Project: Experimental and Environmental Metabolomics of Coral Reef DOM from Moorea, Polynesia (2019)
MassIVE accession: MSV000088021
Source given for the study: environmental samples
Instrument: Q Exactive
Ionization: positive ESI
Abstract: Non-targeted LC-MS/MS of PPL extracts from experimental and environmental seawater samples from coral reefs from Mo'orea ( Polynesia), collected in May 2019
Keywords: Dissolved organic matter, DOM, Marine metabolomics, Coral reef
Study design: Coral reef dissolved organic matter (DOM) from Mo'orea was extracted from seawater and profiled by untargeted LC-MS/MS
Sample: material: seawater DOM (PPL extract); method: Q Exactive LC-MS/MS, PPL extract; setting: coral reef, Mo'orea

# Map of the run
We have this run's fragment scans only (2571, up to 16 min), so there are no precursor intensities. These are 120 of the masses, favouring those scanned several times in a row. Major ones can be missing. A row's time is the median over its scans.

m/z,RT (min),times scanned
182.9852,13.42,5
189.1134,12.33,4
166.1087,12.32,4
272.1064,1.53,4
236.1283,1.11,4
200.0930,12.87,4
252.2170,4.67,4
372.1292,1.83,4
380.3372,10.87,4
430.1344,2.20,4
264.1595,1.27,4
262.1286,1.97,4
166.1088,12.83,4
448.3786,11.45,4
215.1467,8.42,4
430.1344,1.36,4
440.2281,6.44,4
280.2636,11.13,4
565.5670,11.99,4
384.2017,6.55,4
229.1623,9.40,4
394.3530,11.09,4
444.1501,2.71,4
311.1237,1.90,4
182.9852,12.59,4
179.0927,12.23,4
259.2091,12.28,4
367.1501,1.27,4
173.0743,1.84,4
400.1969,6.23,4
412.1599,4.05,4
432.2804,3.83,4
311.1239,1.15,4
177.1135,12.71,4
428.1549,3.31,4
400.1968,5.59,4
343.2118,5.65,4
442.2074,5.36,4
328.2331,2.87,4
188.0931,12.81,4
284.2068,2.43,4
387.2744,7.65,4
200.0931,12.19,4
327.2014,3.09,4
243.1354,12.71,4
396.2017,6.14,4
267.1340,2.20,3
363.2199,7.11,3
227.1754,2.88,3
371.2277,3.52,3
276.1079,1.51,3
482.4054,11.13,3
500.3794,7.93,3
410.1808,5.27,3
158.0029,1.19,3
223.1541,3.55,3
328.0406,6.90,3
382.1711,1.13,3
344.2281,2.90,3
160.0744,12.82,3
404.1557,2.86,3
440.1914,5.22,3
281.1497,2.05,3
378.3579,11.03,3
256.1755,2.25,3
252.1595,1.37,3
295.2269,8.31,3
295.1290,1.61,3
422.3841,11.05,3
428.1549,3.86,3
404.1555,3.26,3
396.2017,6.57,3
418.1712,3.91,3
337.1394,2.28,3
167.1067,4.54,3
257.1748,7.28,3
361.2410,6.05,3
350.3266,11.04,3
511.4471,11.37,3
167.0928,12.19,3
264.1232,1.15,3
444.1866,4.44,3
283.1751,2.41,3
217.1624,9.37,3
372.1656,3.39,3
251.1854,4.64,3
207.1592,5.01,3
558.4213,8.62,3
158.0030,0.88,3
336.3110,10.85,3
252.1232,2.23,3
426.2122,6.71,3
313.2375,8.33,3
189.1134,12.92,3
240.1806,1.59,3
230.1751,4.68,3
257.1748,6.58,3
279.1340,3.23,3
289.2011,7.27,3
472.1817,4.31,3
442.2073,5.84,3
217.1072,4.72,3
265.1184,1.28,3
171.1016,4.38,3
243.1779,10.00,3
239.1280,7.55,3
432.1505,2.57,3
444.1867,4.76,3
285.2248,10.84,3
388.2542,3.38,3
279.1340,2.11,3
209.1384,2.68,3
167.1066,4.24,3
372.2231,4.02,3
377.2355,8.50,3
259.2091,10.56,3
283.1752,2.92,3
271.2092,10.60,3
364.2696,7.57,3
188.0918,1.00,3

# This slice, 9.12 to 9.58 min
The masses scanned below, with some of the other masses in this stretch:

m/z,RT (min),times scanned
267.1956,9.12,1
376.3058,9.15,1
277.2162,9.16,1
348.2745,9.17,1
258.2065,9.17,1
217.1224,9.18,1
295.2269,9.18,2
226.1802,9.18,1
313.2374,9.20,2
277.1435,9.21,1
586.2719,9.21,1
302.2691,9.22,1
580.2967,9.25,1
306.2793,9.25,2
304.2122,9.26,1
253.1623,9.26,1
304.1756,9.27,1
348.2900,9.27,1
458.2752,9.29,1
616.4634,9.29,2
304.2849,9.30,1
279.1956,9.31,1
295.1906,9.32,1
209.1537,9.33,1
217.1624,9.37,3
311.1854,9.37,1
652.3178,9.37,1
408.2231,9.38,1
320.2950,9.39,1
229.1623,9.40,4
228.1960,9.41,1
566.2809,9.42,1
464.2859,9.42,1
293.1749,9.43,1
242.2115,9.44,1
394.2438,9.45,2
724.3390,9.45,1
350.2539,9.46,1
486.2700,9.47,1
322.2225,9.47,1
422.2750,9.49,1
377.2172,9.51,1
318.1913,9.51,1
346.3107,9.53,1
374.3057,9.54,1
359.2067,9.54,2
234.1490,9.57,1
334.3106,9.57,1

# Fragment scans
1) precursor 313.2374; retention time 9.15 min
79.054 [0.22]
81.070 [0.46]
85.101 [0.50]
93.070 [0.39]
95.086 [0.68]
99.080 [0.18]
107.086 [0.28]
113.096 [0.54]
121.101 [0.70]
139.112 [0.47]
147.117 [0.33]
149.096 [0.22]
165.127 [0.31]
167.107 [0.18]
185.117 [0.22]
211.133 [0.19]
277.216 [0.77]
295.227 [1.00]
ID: Assigned product ions: 295.227 C18H31O3+, 277.216 C18H29O2+. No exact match. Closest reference: FA 18:2;O3 ([M+H-H2O]+ 311.2217), shifted by +2.0157 (+H2). That gives C18H33O4+. Treat the relationship as a lead only.

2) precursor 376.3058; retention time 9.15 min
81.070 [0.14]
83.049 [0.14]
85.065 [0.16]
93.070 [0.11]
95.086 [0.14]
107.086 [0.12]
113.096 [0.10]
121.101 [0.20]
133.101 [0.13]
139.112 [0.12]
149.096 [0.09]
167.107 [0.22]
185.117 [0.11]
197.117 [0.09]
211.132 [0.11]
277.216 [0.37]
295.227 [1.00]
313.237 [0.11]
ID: Fragment formulas: 295.227 C18H31O3+, 277.216 C18H29O2+, 167.107 C10H15O2+, 121.101 C9H13+. Ion C20H42NO5+, likely [M+NH4]+ of C20H38O5; structure open.

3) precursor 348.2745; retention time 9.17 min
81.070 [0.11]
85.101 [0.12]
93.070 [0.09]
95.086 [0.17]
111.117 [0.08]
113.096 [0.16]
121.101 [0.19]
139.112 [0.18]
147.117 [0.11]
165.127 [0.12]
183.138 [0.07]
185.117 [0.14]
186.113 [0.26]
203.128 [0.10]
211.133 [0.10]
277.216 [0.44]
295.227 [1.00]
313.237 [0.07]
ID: Fragments: 295.227 C18H31O3+, 277.216 C18H29O2+. Ion formula C18H38NO5+; adduct and structure open. Likely class: Fatty Acyls.

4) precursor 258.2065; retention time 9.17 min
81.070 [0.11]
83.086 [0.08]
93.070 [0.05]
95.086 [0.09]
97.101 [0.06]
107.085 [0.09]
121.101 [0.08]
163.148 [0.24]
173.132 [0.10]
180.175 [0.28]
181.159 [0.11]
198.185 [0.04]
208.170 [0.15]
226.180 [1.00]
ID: Fragments: 226.180 C13H24NO2+, 180.175 C12H22N+, 163.148 C12H19+. Ion formula C14H28NO3+; adduct and structure open. Likely class: Fatty Acyls.

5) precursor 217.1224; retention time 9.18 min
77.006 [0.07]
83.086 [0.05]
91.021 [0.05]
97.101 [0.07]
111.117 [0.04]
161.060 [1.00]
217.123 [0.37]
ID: Ion formula C14H17O2+; adduct and structure open.

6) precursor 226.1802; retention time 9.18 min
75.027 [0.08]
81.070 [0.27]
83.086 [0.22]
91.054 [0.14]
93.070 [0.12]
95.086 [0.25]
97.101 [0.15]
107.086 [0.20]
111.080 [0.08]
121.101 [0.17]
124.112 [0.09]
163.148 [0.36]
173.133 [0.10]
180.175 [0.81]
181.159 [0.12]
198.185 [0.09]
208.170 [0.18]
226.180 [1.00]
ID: Assigned product ions: 180.175 C12H22N+, 163.148 C12H19+, 81.070 C6H9+. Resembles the [M+H-H2O]+ spectrum of Brassylic acid (O=C(O)CCCCCCCCCCCC(=O)O, m/z 227.1642); the precursor differs by +HN -O. Ion formula C13H24NO2+. Reads as O replaced by NH (such as acid to amide). The formula is firmer than the structure.

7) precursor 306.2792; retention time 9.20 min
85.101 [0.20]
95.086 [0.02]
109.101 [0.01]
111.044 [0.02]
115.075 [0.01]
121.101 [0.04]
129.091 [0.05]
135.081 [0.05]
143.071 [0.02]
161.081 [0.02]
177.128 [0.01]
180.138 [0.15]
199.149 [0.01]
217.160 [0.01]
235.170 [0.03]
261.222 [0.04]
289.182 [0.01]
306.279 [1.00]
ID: Neutral losses: C2H7N to 261.222. Fragment formulas: 261.222 C18H29O+, 180.138 C11H18NO+, 135.081 C9H11O+, 121.101 C9H13+, 95.086 C7H11+, 85.101 C6H13+. Ion C20H36NO+, likely [M+H]+ of C20H35NO; structure open.

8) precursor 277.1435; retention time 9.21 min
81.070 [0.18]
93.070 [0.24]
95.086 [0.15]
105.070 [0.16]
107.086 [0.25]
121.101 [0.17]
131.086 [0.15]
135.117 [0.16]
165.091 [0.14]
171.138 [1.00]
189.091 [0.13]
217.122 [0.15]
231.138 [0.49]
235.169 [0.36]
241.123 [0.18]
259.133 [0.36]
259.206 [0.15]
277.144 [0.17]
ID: Neutral losses: H2O to 259.133, 2 H2O to 241.123, CH2O2 to 231.138, C6H10O4 to 131.086. Assigned product ions: 259.133 C16H19O3+, 241.123 C16H17O2+, 231.138 C15H19O2+, 107.086 C8H11+, 93.070 C7H9+, 81.070 C6H9+. Ion formula C16H21O4+; adduct and structure open.

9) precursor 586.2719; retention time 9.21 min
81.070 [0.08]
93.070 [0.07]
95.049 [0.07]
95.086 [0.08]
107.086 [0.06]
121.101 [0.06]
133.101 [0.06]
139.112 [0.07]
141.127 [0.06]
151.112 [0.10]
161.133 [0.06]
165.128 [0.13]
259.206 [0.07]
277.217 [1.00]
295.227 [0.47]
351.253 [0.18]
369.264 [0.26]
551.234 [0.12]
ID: Fragments with one fitting formula: 165.128 C11H17O+, 151.112 C10H15O+, 139.112 C9H15O+, 95.086 C7H11+, 81.070 C6H9+. No confident formula. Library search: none.

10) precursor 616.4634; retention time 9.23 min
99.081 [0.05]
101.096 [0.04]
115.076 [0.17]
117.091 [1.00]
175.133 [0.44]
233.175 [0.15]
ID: [M+NH4]+ of C30H62O11: PPG (10), CC(O)COC(C)COC(C)COC(C)COC(C)COC(C)COC(C)COC(C)COC(C)COC(C)CO, or an isomer much like it. Likely class: Organooxygen compounds.
Ranked candidates for C30H62O11 [M+NH4]+: PPG (10), CC(O)COC(C)COC(C)COC(C)COC(C)COC(C)COC(C)COC(C)COC(C)COC(C)CO 0.48; CC(O)COC(C)COC(C)COC(C)COC(C)COCC(C)OCC(C)OCC(C)OCC(C)OCC(C)O 0.10; none of these 0.42

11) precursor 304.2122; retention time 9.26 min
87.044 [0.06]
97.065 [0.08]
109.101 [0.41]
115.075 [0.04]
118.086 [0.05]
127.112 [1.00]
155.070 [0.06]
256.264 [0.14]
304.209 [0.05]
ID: Ion C15H30NO5+, likely [M+NH4]+ of C15H26O5; structure open.

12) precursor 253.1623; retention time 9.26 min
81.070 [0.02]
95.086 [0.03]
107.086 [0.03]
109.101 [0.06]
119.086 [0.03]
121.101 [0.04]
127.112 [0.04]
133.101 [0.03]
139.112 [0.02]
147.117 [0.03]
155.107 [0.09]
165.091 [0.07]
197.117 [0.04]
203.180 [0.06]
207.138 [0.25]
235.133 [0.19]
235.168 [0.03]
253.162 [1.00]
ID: Fragments with one fitting formula: 127.112 C8H15O+, 121.101 C9H13+, 109.101 C8H13+, 107.086 C8H11+, 95.086 C7H11+. No confident formula. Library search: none.

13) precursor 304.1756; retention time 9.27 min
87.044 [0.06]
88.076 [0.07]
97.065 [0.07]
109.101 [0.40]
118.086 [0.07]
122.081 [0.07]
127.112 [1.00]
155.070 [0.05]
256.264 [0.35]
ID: Assigned product ions: 127.112 C8H15O+, 109.101 C8H13+, 97.065 C6H9O+. Ion C14H26NO6+, likely [M+NH4]+ of C14H22O6; structure open.

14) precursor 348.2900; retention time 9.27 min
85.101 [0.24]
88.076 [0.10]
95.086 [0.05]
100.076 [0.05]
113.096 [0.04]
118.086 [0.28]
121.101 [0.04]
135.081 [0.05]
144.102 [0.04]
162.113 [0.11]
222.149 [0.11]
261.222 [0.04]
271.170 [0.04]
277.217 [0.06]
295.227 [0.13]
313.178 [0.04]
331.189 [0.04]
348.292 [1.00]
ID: Fragments with one fitting formula: 135.081 C9H11O+, 118.086 C5H12NO2+, 100.076 C5H10NO+, 88.076 C4H10NO+, 85.101 C6H13+. No confident formula. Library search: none.

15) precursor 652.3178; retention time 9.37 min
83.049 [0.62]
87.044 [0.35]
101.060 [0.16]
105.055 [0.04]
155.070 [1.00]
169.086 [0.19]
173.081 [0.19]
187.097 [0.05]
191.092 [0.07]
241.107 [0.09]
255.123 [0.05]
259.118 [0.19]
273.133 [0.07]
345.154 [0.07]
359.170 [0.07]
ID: Peaks explained: 259.118 C12H19O6+, 173.081 C8H13O4+, 169.086 C9H13O3+, 155.070 C8H11O3+, 87.044 C4H7O2+, 83.049 C5H7O+. Ion C29H50NO15+, likely [M+NH4]+ of C29H46O15; structure open. Likely class: Carboxylic acids and derivatives.

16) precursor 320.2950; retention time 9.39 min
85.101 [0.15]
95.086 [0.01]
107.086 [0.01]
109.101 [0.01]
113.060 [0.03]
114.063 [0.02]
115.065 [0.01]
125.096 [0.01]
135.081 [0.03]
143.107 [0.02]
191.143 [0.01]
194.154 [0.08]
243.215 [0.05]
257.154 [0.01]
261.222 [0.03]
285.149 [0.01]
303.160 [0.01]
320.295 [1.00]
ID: Assigned ions: 261.222 C18H29O+, 194.154 C12H20NO+, 191.143 C13H19O+, 135.081 C9H11O+, 125.096 C8H13O+, 85.101 C6H13+. Ion formula C21H38NO+; adduct and structure open.

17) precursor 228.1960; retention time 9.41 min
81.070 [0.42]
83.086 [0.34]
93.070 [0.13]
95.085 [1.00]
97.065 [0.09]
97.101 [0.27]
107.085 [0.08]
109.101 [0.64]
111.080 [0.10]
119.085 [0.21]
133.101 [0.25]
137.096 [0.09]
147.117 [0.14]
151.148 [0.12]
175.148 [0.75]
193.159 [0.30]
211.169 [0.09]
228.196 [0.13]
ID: Fragments: 175.148 C13H19+, 109.101 C8H13+, 95.085 C7H11+, 81.070 C6H9+. Ion formula C13H26NO2+; adduct and structure open. Likely class: Fatty Acyls.

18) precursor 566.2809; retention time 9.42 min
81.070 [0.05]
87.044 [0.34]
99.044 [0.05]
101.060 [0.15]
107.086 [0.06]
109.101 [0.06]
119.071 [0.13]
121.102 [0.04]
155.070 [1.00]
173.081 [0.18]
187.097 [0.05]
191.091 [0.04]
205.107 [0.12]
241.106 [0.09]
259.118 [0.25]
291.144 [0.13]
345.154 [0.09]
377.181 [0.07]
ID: Assigned ions: 259.118 C12H19O6+, 173.081 C8H13O4+, 155.070 C8H11O3+, 119.071 C5H11O3+, 101.060 C5H9O2+, 87.044 C4H7O2+. Ion C25H44NO13+, likely [M+NH4]+ of C25H40O13; structure open. Likely class: Carboxylic acids and derivatives.
Ranked candidates for C25H40O13 [M+NH4]+: COC(=O)CC(C)OC(=O)CC(C)OC(=O)CC(C)OC(=O)CC(C)OC(=O)CC(C)OC(=O)CC(C)O (in silico) 0.16; none of these 0.84

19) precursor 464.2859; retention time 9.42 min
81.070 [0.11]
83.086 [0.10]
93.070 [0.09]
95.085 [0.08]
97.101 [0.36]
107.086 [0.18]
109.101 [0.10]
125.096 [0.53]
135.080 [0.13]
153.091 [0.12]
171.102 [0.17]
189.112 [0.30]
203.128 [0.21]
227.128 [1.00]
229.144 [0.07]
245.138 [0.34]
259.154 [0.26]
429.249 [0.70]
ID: Peaks explained: 429.249 C22H37O8+, 227.128 C12H19O4+, 125.096 C8H13O+. Ion C22H42NO9+, likely [M+NH4]+ of C22H38O9; structure open.
Ranked candidates for C22H38O9 [M+NH4]+: COC(=O)CCCCCCCC(=O)OCC(O)COC(=O)CCCCCCCC(=O)O (in silico) 0.05; COC(=O)CCCCCCCC(=O)OC(CO)COC(=O)CCCCCCCC(=O)O (in silico) 0.04; COC(=O)CCCCCCCC(=O)OCC(CO)OC(=O)CCCCCCCC(=O)O (in silico) 0.04; none of these 0.87

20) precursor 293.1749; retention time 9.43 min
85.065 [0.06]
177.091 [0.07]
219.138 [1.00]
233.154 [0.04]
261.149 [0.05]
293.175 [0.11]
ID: Peaks explained: 261.149 C16H21O3+, 219.138 C14H19O2+, 177.091 C11H13O2+, 85.065 C5H9O+. Ion formula C17H25O4+; adduct and structure open.

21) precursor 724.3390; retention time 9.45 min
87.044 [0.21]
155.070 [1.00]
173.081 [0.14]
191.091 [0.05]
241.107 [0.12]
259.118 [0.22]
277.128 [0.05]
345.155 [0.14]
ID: Assigned ions: 345.155 C16H25O8+, 259.118 C12H19O6+, 155.070 C8H11O3+, 87.044 C4H7O2+. Ion C32H54NO17+, likely [M+NH4]+ of C32H50O17; structure open. Likely class: Carboxylic acids and derivatives.
Ranked candidates for C32H50O17 [M+NH4]+: CC(O)CC(=O)OC(C)CC(=O)OC(C)CC(=O)OC(C)CC(=O)OC(C)CC(=O)OC(C)CC(=O)OC(C)CC(=O)OC(C)CC(=O)O (in silico) 0.24; none of these 0.76

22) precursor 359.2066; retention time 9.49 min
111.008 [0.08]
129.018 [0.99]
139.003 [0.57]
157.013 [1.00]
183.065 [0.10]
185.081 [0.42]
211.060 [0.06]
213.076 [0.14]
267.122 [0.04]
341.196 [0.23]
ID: Peaks explained: 185.081 C9H13O4+, 157.013 C6H5O5+, 129.018 C5H5O4+. Ion formula C18H31O7+; adduct and structure open. Likely class: Carboxylic acids and derivatives.

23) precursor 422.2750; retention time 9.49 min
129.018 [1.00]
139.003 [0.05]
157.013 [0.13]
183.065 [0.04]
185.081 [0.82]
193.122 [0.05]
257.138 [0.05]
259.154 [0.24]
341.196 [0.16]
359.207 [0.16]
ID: Assigned product ions: 359.207 C18H31O7+, 341.196 C18H29O6+, 259.154 C13H23O5+, 185.081 C9H13O4+, 157.013 C6H5O5+, 129.018 C5H5O4+. Ion C20H40NO8+, likely [M+NH4]+ of C20H36O8; structure open.

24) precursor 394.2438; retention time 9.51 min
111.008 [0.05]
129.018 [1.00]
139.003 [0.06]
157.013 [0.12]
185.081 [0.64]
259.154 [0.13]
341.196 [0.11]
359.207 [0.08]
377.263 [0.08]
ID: Fragment formulas: 259.154 C13H23O5+, 185.081 C9H13O4+, 157.013 C6H5O5+, 129.018 C5H5O4+. Ion C18H36NO8+, likely [M+NH4]+ of C18H32O8; structure open. Likely class: Carboxylic acids and derivatives.

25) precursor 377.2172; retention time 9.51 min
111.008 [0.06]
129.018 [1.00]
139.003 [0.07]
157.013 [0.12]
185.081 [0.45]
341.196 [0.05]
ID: Elutes with scan 24, and the two masses fit one molecule, C18H32O8, as [M+NH4]+ there and [M+H]+ here. The ion is then C18H33O8+.

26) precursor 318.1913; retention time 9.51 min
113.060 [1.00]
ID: Ion C15H28NO6+, likely [M+NH4]+ of C15H24O6; structure open.

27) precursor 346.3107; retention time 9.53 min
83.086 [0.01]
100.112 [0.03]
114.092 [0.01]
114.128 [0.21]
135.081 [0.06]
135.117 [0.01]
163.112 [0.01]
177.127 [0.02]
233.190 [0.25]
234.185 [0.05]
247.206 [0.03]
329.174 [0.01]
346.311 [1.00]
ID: Fragments: 233.190 C16H25O+, 135.081 C9H11O+, 114.128 C7H16N+. Ion C23H40NO+, likely [M+H]+ of C23H39NO; structure open.

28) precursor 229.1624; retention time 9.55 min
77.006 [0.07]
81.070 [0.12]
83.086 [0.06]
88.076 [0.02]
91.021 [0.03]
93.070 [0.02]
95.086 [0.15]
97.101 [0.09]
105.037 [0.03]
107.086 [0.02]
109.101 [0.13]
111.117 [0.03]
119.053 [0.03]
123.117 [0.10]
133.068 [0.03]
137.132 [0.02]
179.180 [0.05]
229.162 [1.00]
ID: Fragments: 123.117 C9H15+, 109.101 C8H13+, 95.086 C7H11+, 81.070 C6H9+. Ion C13H25OS+, likely [M+H]+ of C13H24OS; structure open.

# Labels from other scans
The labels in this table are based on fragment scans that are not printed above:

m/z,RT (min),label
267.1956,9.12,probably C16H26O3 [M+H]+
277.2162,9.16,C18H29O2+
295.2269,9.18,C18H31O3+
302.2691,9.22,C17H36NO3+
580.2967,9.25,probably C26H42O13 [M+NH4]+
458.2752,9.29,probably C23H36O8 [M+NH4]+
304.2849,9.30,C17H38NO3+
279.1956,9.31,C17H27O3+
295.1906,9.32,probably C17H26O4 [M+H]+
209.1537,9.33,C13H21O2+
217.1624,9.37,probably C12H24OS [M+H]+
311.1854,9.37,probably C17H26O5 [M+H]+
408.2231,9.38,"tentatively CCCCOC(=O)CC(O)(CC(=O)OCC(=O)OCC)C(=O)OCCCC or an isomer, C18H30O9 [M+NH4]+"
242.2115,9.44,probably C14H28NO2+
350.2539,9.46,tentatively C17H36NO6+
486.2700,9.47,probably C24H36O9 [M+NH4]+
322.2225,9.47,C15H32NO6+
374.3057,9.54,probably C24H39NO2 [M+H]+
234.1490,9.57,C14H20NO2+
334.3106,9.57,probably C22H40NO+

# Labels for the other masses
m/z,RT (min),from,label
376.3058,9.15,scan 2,probably C20H38O5 [M+NH4]+
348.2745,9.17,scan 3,C18H38NO5+
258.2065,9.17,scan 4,C14H28NO3+
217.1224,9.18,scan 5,C14H17O2+
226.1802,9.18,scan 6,C13H24NO2+
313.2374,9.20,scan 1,C18H33O4+
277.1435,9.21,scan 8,C16H21O4+
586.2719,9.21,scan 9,unassigned
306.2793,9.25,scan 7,probably C20H35NO [M+H]+
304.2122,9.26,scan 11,probably C15H26O5 [M+NH4]+
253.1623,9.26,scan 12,unassigned
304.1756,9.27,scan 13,probably C14H22O6 [M+NH4]+
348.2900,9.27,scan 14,unassigned
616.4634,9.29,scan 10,"PPG (10) or an isomer, C30H62O11 [M+NH4]+, usually a lab contaminant"
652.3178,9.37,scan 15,probably C29H46O15 [M+NH4]+
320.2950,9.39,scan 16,C21H38NO+
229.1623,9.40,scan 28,probably C13H24OS [M+H]+
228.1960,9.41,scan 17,C13H26NO2+
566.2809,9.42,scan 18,probably C25H40O13 [M+NH4]+
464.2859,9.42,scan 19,probably C22H38O9 [M+NH4]+
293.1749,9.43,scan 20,C17H25O4+
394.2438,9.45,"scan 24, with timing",probably [M+NH4]+ of the molecule that gives 377.2172 (C18H32O8)
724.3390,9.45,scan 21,probably C32H50O17 [M+NH4]+
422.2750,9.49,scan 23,probably C20H36O8 [M+NH4]+
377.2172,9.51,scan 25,probably C18H32O8 [M+H]+
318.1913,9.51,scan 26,probably C15H24O6 [M+NH4]+
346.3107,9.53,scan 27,probably C23H39NO [M+H]+
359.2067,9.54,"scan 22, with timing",probably [M+H-H2O]+ of the molecule that gives 377.2172 (C18H32O8)

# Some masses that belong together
- At 9.51 min, 3 masses probably come from one molecule, C18H32O8: 377.2172 [M+H]+, 394.2438 [M+NH4]+ and 359.2067 [M+H-H2O]+.